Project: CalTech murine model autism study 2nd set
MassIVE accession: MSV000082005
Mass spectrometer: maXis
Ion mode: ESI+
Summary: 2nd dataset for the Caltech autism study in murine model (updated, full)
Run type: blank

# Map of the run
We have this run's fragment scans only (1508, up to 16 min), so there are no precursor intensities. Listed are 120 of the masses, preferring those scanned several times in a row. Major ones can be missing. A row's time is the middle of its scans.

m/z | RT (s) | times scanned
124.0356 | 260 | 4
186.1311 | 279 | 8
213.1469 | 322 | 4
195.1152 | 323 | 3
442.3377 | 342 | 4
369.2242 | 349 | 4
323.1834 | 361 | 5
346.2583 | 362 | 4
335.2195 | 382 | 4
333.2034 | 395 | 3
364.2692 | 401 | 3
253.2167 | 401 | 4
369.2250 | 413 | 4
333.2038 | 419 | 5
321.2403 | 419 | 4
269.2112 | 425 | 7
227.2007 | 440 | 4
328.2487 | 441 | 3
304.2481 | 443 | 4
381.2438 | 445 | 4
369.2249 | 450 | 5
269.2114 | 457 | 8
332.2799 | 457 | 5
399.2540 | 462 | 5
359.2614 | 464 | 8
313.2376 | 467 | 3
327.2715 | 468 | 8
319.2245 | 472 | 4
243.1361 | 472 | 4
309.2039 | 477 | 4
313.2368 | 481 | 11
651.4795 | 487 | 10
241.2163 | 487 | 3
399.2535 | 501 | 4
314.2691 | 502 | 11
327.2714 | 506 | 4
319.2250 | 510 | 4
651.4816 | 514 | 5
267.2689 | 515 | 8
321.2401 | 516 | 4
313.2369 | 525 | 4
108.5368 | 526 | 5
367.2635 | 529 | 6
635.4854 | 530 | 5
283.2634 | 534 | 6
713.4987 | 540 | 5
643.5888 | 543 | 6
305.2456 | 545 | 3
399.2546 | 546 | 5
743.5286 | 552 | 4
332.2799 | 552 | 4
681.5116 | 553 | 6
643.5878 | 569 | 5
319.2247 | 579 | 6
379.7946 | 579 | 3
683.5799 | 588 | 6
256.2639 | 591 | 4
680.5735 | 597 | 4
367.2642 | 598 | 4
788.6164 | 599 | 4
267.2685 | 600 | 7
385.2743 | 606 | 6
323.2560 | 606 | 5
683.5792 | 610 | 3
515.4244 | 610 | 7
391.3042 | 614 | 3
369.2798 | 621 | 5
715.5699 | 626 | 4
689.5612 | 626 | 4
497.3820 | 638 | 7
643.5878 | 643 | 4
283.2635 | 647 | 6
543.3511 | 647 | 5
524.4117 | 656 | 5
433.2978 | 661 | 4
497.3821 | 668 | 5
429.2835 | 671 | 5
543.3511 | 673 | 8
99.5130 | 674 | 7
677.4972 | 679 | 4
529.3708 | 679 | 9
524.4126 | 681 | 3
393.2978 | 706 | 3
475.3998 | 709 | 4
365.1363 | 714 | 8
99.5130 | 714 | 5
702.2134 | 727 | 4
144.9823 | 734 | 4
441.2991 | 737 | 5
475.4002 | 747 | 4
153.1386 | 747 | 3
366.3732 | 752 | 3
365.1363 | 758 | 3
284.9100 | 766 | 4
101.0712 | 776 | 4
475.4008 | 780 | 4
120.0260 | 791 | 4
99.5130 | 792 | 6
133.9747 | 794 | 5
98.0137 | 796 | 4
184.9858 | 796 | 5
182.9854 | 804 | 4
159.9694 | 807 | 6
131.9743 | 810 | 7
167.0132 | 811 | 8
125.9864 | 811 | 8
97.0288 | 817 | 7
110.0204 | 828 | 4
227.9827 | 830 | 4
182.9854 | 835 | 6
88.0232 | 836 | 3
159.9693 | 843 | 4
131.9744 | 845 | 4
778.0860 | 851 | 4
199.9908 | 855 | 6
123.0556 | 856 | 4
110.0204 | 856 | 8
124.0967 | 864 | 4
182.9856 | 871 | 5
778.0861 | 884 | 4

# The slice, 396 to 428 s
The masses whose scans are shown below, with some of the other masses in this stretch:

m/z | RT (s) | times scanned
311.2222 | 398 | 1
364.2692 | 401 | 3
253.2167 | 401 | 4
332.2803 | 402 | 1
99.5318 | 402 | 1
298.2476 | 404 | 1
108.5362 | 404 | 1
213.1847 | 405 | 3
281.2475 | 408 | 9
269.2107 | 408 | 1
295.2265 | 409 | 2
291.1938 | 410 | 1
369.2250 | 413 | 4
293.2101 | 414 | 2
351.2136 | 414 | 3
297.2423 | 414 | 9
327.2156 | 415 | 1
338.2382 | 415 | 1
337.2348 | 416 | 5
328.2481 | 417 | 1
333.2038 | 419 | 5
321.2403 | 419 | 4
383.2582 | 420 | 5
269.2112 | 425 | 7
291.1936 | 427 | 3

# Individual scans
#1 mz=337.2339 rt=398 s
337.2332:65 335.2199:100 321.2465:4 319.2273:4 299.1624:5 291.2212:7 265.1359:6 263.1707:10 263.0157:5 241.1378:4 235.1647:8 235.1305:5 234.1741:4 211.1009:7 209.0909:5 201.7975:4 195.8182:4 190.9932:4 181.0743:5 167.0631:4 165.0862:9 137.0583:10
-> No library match. Ranked ion formulas (unconfirmed): C15H33N2O6+ 0.14.

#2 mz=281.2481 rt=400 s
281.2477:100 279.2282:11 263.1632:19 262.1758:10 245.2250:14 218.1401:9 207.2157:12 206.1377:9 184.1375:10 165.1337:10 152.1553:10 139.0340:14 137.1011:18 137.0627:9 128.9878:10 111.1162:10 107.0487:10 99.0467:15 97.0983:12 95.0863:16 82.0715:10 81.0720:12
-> Tentative composition C18H33O2+.

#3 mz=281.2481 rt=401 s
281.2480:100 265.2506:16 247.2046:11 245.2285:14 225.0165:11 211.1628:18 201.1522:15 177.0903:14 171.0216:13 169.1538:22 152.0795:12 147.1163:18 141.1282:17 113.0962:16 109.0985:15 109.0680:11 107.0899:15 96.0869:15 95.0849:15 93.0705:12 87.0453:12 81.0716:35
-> Composition C18H33O2+; not identified further.

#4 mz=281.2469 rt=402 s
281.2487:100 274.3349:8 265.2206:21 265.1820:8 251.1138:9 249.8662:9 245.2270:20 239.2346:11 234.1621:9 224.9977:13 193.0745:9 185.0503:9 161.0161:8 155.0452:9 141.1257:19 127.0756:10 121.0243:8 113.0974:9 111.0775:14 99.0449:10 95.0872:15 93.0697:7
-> Composition C18H33O2+; not identified further. A better scan would help confirm this.

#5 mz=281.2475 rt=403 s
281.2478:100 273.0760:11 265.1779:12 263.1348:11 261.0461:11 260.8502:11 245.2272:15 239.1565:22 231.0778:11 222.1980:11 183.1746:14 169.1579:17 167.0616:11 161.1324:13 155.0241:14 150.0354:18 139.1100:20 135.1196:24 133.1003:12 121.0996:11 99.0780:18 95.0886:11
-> Tentative composition C18H33O2+.

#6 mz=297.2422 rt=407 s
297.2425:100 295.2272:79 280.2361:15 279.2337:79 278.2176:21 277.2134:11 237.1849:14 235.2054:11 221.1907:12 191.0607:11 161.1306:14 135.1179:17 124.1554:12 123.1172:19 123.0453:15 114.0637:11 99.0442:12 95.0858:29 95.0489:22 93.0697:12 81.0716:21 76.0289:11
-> Composition C18H33O3+; not identified further.

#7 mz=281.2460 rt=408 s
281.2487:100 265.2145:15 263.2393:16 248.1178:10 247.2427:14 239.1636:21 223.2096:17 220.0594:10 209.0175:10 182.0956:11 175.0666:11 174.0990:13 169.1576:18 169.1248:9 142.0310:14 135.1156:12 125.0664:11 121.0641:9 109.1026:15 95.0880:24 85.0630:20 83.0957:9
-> Tentative composition C18H33O2+. A better scan would help confirm this.

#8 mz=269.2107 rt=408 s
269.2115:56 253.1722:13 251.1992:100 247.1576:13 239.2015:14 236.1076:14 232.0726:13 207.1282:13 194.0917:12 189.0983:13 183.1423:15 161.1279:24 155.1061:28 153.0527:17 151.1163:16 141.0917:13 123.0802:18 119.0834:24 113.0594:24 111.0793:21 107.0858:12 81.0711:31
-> Tentative composition C16H29O3+.

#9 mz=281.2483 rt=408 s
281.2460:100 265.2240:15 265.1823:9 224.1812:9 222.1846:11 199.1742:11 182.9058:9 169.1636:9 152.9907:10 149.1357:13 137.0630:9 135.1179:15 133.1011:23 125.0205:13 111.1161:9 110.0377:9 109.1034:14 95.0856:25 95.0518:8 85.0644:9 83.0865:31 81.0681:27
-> Tentative composition C18H33O2+.

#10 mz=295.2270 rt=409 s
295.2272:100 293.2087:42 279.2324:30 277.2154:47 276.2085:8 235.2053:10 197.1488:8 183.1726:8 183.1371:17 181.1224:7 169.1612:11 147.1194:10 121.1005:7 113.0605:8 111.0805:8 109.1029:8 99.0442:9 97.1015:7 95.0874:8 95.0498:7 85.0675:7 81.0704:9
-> Composition C18H31O3+; not identified further.

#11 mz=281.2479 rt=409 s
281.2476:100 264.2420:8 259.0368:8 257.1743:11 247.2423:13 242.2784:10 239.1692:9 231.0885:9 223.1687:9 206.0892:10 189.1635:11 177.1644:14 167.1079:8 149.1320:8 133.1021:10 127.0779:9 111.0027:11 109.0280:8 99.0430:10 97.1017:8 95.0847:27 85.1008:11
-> Tentative composition C18H33O2+.

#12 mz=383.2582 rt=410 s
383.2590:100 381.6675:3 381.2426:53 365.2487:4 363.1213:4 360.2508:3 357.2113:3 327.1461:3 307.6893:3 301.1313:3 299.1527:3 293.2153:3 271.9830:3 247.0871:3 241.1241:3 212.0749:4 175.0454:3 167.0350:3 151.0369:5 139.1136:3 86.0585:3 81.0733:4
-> Tentative composition C25H35O3+.

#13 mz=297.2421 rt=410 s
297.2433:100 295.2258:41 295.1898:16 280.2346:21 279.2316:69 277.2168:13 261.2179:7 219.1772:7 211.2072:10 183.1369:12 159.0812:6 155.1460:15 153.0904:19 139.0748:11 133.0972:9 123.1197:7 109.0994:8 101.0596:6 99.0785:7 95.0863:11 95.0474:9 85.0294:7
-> Tentative composition C18H33O3+.

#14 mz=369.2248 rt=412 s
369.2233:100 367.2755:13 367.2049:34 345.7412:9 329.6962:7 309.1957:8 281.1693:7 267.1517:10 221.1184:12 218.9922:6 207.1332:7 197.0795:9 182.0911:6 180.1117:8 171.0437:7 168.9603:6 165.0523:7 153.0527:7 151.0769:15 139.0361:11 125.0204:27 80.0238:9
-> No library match. No formula scored well. Fragments with one fitting formula: 151.0769 C9H11O2+, 80.0238 C3H2N3+.

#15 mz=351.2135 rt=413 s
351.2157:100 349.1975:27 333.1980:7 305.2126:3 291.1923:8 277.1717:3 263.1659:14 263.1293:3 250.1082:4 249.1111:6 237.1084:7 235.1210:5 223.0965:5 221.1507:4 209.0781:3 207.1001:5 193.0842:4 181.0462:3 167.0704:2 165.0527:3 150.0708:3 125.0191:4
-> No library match. No formula scored well. Precursor loses C2H4O2 to 291.1923.

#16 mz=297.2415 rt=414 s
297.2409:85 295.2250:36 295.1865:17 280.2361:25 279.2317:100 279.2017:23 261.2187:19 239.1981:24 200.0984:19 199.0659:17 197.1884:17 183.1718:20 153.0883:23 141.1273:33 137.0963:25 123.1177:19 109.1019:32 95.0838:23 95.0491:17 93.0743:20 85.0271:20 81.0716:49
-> Tentative composition C18H33O3+.

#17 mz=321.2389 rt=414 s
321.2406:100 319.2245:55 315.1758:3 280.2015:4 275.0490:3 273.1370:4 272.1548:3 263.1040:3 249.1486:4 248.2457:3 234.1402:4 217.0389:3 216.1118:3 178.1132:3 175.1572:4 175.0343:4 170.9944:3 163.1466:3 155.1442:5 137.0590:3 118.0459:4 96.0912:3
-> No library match. Ranked ion formulas (unconfirmed): C15H33N2O5+ 0.15. Fragments with one fitting formula: 155.1442 C10H19O+.

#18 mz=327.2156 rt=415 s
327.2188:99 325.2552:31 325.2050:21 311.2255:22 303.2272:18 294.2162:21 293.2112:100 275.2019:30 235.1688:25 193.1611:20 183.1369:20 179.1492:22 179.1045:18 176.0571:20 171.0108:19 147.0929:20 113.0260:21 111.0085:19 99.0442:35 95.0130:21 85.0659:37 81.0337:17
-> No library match. No formula scored well. Fragments with one fitting formula: 111.0085 C5H3O3+, 95.0130 C5H3O2+, 85.0659 C5H9O+.

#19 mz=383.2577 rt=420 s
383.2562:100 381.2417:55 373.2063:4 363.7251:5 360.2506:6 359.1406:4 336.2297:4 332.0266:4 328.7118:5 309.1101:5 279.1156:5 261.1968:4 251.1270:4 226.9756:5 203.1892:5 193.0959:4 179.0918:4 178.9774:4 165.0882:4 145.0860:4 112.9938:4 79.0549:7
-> Tentative composition C23H36NaO3+. This ion alone may not settle the call.

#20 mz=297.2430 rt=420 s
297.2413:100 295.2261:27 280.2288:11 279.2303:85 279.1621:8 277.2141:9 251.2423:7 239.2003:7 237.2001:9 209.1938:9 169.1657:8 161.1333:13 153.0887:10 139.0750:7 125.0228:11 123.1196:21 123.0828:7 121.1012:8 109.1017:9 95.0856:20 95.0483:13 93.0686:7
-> Composition C18H33O3+; not identified further.
Assigned peaks:
  95.0483 = C6H7O+
  95.0856 = C7H11+
  109.1017 = C8H13+
  121.1012 = C9H13+
  139.0750 = C8H11O2+
  161.1333 = C12H17+
  239.2003 = C15H27O2+ (loss of C3H6O)
  279.2303 = C18H31O2+ (loss of H2O)
  297.2413 = C18H33O3+ (precursor)

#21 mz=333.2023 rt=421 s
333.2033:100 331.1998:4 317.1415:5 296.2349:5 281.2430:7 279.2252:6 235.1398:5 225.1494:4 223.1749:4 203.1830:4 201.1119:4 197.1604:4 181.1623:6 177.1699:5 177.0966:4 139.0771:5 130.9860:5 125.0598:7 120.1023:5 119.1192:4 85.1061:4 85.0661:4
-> Tentative composition C18H30NaO4+. This ion alone may not settle the call.

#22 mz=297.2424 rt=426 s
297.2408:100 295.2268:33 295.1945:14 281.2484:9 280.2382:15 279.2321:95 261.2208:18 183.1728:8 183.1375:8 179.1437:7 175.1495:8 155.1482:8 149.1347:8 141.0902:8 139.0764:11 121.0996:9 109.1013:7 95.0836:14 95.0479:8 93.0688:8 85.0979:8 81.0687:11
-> Composition C18H33O3+; not identified further.
Assigned peaks:
  93.0688 = C7H9+
  109.1013 = C8H13+
  139.0764 = C8H11O2+
  141.0902 = C8H13O2+
  179.1437 = C12H19O+
  183.1375 = C11H19O2+
  261.2208 = C18H29O+ (loss of 2 H2O)
  279.2321 = C18H31O2+ (loss of H2O)
  297.2408 = C18H33O3+ (precursor)

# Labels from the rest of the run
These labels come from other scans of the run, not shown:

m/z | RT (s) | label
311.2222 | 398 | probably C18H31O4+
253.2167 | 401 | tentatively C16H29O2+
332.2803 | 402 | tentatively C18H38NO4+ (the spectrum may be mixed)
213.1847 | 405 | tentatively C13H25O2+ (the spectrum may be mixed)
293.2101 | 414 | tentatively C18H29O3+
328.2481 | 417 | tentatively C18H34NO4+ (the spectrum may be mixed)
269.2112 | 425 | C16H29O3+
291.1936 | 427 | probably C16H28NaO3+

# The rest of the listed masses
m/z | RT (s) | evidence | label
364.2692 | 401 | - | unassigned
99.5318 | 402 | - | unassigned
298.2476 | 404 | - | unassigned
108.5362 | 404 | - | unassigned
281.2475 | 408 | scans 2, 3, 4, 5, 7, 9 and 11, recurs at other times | tentatively C18H33O2+ (perhaps background, or a peak's tail)
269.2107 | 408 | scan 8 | tentatively C16H29O3+
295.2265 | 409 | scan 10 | probably C18H31O3+
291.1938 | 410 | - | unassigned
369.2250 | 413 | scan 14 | unassigned
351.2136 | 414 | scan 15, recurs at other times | unassigned (perhaps background, or a peak's tail)
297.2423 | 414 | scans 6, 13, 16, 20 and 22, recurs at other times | probably C18H33O3+ (perhaps background, or a peak's tail)
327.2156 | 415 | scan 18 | unassigned
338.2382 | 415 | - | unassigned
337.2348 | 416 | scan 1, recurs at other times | unassigned (perhaps background, or a peak's tail)
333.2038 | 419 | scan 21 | tentatively C18H30NaO4+
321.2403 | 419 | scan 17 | unassigned
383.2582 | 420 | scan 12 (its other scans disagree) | tentatively C25H35O3+